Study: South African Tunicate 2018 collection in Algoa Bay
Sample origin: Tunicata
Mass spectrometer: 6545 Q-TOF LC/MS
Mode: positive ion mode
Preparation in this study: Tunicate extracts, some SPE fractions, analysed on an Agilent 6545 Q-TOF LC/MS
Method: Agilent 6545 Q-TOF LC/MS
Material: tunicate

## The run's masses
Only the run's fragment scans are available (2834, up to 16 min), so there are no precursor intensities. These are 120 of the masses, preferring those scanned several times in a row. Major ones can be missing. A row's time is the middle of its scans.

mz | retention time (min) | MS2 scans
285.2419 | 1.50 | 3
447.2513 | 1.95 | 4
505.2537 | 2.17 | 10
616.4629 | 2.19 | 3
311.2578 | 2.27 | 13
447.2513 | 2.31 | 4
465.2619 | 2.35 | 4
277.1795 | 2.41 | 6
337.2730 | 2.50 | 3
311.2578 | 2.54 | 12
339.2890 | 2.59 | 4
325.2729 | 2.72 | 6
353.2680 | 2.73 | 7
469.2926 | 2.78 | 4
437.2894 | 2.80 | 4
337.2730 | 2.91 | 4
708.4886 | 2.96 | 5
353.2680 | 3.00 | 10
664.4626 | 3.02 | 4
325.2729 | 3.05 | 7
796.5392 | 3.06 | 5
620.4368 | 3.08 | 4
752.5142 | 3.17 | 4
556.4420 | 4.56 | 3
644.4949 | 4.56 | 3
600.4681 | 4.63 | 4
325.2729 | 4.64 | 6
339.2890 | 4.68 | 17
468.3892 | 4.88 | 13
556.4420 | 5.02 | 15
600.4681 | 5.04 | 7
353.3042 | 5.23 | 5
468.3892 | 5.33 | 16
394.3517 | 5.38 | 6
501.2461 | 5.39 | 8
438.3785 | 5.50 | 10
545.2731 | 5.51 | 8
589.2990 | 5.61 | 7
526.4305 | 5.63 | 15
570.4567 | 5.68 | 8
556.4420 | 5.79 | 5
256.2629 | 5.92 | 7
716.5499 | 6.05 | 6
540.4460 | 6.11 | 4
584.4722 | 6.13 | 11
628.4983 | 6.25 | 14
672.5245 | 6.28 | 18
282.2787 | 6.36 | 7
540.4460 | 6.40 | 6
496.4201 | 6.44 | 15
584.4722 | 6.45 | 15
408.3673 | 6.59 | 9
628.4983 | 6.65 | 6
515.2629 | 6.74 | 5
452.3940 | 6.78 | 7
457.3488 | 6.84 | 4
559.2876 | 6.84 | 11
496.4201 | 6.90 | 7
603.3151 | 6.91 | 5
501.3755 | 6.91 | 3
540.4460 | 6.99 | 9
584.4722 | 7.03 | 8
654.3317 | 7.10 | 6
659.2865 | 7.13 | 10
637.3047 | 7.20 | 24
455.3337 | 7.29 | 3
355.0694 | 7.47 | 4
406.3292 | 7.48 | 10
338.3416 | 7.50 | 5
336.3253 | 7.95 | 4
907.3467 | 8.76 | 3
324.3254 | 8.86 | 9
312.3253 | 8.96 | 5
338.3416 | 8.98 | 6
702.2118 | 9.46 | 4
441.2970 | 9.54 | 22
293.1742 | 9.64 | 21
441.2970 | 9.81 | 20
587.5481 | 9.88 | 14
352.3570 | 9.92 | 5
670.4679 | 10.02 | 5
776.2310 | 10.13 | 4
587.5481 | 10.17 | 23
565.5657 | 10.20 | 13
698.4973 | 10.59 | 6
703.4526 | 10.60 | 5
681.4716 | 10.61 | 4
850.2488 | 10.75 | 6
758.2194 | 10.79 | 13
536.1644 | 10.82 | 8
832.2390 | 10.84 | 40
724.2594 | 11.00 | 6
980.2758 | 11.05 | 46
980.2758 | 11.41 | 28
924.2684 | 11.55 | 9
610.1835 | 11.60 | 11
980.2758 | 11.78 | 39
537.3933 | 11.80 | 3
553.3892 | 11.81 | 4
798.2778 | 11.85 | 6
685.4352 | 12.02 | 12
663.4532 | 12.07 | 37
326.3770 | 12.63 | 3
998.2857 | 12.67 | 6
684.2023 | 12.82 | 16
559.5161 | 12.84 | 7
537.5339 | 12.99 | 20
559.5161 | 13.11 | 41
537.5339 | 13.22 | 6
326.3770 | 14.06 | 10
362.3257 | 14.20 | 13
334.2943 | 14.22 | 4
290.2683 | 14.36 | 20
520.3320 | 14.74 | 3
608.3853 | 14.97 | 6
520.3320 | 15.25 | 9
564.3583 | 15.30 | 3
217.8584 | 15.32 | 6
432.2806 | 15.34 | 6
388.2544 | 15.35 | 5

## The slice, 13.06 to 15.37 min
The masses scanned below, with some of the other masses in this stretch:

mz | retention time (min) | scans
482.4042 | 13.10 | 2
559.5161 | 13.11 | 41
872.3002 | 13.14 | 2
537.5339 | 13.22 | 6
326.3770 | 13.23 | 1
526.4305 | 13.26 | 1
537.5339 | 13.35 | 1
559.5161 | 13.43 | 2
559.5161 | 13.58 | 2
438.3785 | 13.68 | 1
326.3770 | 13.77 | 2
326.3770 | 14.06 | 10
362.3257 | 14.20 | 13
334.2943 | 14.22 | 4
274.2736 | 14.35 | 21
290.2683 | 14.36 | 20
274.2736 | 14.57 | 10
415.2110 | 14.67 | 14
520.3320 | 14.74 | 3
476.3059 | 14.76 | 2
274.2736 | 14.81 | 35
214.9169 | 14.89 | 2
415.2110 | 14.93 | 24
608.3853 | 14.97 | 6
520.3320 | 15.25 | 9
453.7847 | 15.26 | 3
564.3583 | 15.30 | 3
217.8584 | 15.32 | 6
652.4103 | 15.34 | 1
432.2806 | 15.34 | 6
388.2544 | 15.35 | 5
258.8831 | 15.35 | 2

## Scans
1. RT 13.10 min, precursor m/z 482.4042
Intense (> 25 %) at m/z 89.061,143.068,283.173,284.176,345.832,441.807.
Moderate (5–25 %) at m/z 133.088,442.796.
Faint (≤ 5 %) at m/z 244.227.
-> Tentative composition C25H56NO7+. This scan alone may not settle the call. Some main peaks are unassigned, so the spectrum may be mixed.

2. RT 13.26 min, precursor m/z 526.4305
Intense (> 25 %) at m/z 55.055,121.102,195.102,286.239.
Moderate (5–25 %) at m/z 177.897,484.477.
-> Tentative composition C27H60NO8+. This scan alone may not settle the call.
Fragment ions: 286.239 C16H32NO3+ | 195.102 C11H15O3+ | 55.055 C4H7+

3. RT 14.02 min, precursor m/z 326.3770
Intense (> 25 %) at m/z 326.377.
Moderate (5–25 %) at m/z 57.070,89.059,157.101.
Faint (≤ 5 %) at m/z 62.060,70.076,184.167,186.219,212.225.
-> Tentative composition C22H48N+. This scan alone may not settle the call.

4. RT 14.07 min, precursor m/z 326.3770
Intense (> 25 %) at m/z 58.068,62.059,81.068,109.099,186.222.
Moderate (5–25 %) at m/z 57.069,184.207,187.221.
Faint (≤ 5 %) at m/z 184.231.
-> The ion is C22H48N+.
Fragment ions: 186.222 C12H28N+ (loss of C10H20) | 184.207 C12H26N+ (loss of C10H22) | 57.069 C4H9+

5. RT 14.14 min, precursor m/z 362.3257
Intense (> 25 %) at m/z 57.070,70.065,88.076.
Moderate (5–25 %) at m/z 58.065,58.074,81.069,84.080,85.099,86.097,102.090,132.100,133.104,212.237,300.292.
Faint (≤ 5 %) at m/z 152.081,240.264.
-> The ion is C20H44NO4+.
Fragment ions: 212.237 C14H30N+ (loss of C6H14O4) | 102.090 C5H12NO+ | 88.076 C4H10NO+ | 86.097 C5H12N+ | 84.080 C5H10N+ | 70.065 C4H8N+ | 58.065 C3H8N+ | 57.070 C4H9+
Structure candidates, most likely first: CCCCCCCCCCCCN(CCOCCO)CCOCCO as [M+H]+: 22% | CCCCCCCCCCCC[N+](CCO)(CCO)CCOCCO as [M]+ (in silico): 7% | none of these: 71%

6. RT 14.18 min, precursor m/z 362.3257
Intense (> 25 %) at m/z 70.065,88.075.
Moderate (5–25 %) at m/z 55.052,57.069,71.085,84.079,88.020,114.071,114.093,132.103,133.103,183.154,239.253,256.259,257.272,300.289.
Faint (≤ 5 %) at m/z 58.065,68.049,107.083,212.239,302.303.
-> The ion is C20H44NO4+.
Fragment ions: 300.289 C18H38NO2+ (loss of C2H6O2) | 88.075 C4H10NO+ | 71.085 C5H11+ | 70.065 C4H8N+ | 68.049 C4H6N+ | 58.065 C3H8N+ | 57.069 C4H9+

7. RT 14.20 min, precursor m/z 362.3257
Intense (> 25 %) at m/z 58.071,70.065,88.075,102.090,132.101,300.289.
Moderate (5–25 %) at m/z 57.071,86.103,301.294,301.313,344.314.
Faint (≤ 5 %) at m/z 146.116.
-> The ion is C20H44NO4+.
Fragment ions: 344.314 C20H42NO3+ (loss of H2O) | 300.289 C18H38NO2+ (loss of C2H6O2) | 146.116 C7H16NO2+ | 132.101 C6H14NO2+ | 88.075 C4H10NO+ | 70.065 C4H8N+
Structure candidates, most likely first: CCCCCCCCCCCCN(CCOCCO)CCOCCO as [M+H]+: 22% | CCCCCCCCCCCC[N+](CCO)(CCO)CCOCCO as [M]+ (in silico): 7% | none of these: 71%

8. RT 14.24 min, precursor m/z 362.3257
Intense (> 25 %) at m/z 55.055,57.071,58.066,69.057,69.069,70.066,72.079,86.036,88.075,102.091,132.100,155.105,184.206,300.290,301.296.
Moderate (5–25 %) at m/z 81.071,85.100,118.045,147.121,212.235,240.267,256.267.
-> The ion is C20H44NO4+.
Fragment ions: 300.290 C18H38NO2+ (loss of C2H6O2) | 184.206 C12H26N+ (loss of C8H18O4) | 102.091 C5H12NO+ | 88.075 C4H10NO+ | 85.100 C6H13+ | 70.066 C4H8N+ | 69.069 C5H9+ | 58.066 C3H8N+ | 55.055 C4H7+
Structure candidates, most likely first: CCCCCCCCCCCCN(CCOCCO)CCOCCO as [M+H]+: 22% | CCCCCCCCCCCC[N+](CCO)(CCO)CCOCCO as [M]+ (in silico): 7% | none of these: 71%

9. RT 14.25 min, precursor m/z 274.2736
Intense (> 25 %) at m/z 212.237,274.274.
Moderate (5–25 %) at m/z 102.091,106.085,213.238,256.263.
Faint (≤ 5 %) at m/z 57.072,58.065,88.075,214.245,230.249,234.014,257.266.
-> The ion is C16H36NO2+.
Fragment ions: 274.274 C16H36NO2+ (precursor) | 256.263 C16H34NO+ (loss of H2O) | 212.237 C14H30N+ (loss of C2H6O2) | 102.091 C5H12NO+ (loss of C11H24O) | 88.075 C4H10NO+ (loss of C12H26O) | 58.065 C3H8N+
Structure candidates for C16H32O2 [M+NH4]+, most likely first: Palmitic acid, CCCCCCCCCCCCCCCC(=O)O: 11% | none of these: 89%

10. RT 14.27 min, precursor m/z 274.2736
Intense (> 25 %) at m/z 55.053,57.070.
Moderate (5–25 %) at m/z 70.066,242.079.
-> Likely formula C16H35NO2 ([M+H]+, ion C16H36NO2+).
Fragment ions: 70.066 C4H8N+ | 57.070 C4H9+ | 55.053 C4H7+
Structure candidates for C16H35NO2 [M+H]+, most likely first: Lauryldiethanolamine, CCCCCCCCCCCCN(CCO)CCO: 32% | none of these: 68%

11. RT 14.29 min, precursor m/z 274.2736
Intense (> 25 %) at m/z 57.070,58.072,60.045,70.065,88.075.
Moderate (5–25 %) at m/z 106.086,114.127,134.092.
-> The ion is C16H36NO2+.
Fragment ions: 106.086 C4H12NO2+ (loss of C12H24) | 88.075 C4H10NO+ (loss of C12H26O) | 70.065 C4H8N+ | 60.045 C2H6NO+ | 57.070 C4H9+
Structure candidates, most likely first: Lauryldiethanolamine, CCCCCCCCCCCCN(CCO)CCO as [M+H]+: 16% | 2-[2-ethyldecyl(2-hydroxyethyl)amino]ethanol, CCCCCCCCC(CC)CN(CCO)CCO as [M+H]+: 5% | Palmitic acid, CCCCCCCCCCCCCCCC(=O)O as [M+NH4]+: 4% | none of these: 75%

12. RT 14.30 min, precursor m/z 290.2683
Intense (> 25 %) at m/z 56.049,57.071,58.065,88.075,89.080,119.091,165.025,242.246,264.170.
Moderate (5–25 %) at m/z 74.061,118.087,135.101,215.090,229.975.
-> The ion is C16H36NO3+. Class: Organonitrogen compounds.
Fragment ions: 135.101 C6H15O3+ (loss of C10H21N) | 118.087 C5H12NO2+ (loss of C11H24O) | 88.075 C4H10NO+ | 74.061 C3H8NO+ | 58.065 C3H8N+ | 57.071 C4H9+ | 56.049 C3H6N+

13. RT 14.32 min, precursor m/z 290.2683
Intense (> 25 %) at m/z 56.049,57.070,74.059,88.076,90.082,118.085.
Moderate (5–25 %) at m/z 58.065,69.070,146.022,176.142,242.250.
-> The ion is C16H36NO3+.
Fragment ions: 88.076 C4H10NO+ | 74.059 C3H8NO+ | 69.070 C5H9+ | 58.065 C3H8N+ | 57.070 C4H9+ | 56.049 C3H6N+
Structure candidates for C16H35NO3 [M+H]+, most likely first: N,N-bis(2-hydroxyethyl)dodecan-1-amine oxide, CCCCCCCCCCCC[N+]([O-])(CCO)CCO: 38% | none of these: 62%

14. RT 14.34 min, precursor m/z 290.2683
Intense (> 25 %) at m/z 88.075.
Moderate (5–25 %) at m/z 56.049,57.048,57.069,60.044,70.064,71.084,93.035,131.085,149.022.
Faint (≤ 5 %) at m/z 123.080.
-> The ion is C16H36NO3+.
Fragment ions: 123.080 C8H11O+ | 88.075 C4H10NO+ | 70.064 C4H8N+ | 60.044 C2H6NO+ | 57.069 C4H9+ | 56.049 C3H6N+

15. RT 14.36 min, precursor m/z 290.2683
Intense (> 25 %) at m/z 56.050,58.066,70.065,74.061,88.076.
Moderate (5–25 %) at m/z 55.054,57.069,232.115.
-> The ion is C16H36NO3+.
Fragment ions: 88.076 C4H10NO+ | 74.061 C3H8NO+ | 70.065 C4H8N+ | 58.066 C3H8N+ | 56.050 C3H6N+ | 55.054 C4H7+

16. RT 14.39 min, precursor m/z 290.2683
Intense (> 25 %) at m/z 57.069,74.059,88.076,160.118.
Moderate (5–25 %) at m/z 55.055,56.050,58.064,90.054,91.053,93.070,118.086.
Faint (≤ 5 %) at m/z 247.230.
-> The ion is C16H36NO3+.
Fragment ions: 118.086 C5H12NO2+ (loss of C11H24O) | 93.070 C7H9+ | 91.053 C7H7+ | 88.076 C4H10NO+ | 58.064 C3H8N+ | 57.069 C4H9+ | 56.050 C3H6N+ | 55.055 C4H7+

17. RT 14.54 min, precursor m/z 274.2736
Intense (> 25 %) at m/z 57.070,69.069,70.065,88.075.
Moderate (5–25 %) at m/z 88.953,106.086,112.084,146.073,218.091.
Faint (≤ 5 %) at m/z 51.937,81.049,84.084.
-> Likely formula C16H35NO2 ([M+H]+, ion C16H36NO2+).
Fragment ions: 106.086 C4H12NO2+ (loss of C12H24) | 88.075 C4H10NO+ (loss of C12H26O) | 70.065 C4H8N+ | 57.070 C4H9+
Structure candidates, most likely first: Lauryldiethanolamine, CCCCCCCCCCCCN(CCO)CCO as [M+H]+: 44% | Palmitic acid, CCCCCCCCCCCCCCCC(=O)O as [M+NH4]+: 9% | Methyl pentadecanoate, CCCCCCCCCCCCCCC(=O)OC as [M+NH4]+: 3% | none of these: 44%

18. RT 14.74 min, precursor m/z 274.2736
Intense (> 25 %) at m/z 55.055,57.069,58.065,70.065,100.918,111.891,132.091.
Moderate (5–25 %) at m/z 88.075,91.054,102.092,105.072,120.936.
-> The ion is C16H36NO2+.
Fragment ions: 57.069 C4H9+ | 55.055 C4H7+

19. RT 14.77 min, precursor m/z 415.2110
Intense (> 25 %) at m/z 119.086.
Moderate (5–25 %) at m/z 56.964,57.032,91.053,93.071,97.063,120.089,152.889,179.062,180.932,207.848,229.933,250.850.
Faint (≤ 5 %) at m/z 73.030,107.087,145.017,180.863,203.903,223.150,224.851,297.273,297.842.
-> The ion is C24H31O6+.
Fragment ions: 119.086 C9H11+

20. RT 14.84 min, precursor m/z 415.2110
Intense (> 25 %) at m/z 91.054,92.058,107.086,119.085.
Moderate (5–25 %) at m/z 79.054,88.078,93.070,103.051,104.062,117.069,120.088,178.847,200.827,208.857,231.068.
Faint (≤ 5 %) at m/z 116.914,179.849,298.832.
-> The ion is C24H31O6+.
Fragment ions: 119.085 C9H11+ | 107.086 C8H11+ | 104.062 C8H8+• | 93.070 C7H9+ | 91.054 C7H7+ | 79.054 C6H7+
Structure candidates, most likely first: Schizandrin, COc1cc2c(c(OC)c1OC)-c1c(cc(OC)c(OC)c1OC)CC(C)(O)C(C)C2 as [M+H-H2O]+: 17% | CCc1ccc(C2OC3COC(c4ccc(CC)cc4)OC3C(C(O)CO)O2)cc1 as [M+H]+: 8% | none of these: 75%

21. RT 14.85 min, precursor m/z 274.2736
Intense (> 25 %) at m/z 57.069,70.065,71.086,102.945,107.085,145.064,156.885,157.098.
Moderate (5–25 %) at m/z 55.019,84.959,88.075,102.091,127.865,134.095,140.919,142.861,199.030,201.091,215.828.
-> Likely formula C16H35NO2 ([M+H]+, ion C16H36NO2+).
Fragment ions: 107.085 C8H11+ | 102.091 C5H12NO+ (loss of C11H24O) | 88.075 C4H10NO+ (loss of C12H26O) | 71.086 C5H11+ | 70.065 C4H8N+ | 57.069 C4H9+ | 55.019 C3H3O+
Structure candidates, most likely first: Lauryldiethanolamine, CCCCCCCCCCCCN(CCO)CCO as [M+H]+: 44% | Palmitic acid, CCCCCCCCCCCCCCCC(=O)O as [M+NH4]+: 12% | Ethyl myristate, CCCCCCCCCCCCCC(=O)OCC as [M+NH4]+: 4% | none of these: 40%

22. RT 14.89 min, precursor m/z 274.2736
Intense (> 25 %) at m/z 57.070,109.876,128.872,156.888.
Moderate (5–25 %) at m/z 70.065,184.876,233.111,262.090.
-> The ion is C16H36NO2+.
Fragment ions: 70.065 C4H8N+ | 57.070 C4H9+
Structure candidates for C16H32O2 [M+NH4]+, most likely first: Octyl octanoate, CCCCCCCCOC(=O)CCCCCCC: 27% | octyl 6-methylheptanoate, CCCCCCCCOC(=O)CCCCC(C)C: 4% | none of these: 69%

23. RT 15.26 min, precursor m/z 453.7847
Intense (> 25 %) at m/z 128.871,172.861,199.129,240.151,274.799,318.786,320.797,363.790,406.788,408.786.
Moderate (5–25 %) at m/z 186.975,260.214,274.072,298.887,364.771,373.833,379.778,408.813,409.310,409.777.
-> Reads as inorganic or metal-containing ion.

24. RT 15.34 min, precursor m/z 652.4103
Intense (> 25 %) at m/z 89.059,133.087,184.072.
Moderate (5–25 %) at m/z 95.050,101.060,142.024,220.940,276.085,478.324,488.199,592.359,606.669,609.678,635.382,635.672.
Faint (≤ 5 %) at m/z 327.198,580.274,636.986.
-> Low-mass fragments fit 101.060 C5H9O2+, 95.050 C6H7O+, 89.059 C4H9O2+. Possible markers: 89.059 (polyethylene glycol unit).

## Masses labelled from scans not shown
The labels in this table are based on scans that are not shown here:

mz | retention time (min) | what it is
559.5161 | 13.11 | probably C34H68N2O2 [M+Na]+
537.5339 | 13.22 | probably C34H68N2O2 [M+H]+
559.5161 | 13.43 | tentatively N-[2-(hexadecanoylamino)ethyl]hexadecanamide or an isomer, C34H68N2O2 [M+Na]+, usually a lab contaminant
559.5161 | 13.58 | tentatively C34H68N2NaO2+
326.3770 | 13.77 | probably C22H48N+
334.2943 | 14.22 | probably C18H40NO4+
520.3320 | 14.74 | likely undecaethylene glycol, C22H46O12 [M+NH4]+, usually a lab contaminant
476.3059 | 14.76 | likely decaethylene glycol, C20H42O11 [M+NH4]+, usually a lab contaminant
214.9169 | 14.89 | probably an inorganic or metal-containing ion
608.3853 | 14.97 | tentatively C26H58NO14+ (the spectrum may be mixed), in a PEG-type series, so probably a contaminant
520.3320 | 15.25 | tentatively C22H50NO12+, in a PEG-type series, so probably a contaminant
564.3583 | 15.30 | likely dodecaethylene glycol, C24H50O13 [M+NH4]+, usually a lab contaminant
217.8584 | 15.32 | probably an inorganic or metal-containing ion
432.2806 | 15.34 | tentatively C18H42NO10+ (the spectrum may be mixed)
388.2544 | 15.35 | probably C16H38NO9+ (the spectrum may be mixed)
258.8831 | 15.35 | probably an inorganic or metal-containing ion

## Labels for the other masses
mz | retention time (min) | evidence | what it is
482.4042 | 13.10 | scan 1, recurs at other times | tentatively C25H56NO7+ (the spectrum may be mixed) (perhaps background, or a peak's tail)
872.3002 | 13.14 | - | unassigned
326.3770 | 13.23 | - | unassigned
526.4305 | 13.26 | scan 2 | tentatively C27H60NO8+
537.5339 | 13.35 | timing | probably [M+H]+ of the molecule that gives 559.5161 (tentatively N-[2-(hexadecanoylamino)ethyl]hexadecanamide or an isomer), usually a lab contaminant
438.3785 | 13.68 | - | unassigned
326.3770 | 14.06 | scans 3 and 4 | tentatively C22H48N+
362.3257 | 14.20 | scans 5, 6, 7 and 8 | C20H44NO4+
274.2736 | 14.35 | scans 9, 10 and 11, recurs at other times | probably C16H35NO2 [M+H]+ (perhaps background, or a peak's tail)
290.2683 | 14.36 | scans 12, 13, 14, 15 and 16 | C16H36NO3+
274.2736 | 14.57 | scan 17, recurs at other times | probably C16H35NO2 [M+H]+ (perhaps background, or a peak's tail)
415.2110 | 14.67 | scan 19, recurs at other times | C24H31O6+ (perhaps background, or a peak's tail)
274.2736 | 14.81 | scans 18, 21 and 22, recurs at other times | probably C16H35NO2 [M+H]+ (perhaps background, or a peak's tail)
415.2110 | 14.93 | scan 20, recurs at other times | C24H31O6+ (perhaps background, or a peak's tail)
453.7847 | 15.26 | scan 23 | probably an inorganic or metal-containing ion
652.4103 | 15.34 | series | likely an ethoxylated polymer, one of a series with steps of C2H4O

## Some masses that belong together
- At 13.43 min, 2 masses probably come from one molecule, tentatively N-[2-(hexadecanoylamino)ethyl]hexadecanamide or an isomer (C34H68N2O2), usually a lab contaminant: 559.5161 [M+Na]+ and 537.5339 [M+H]+.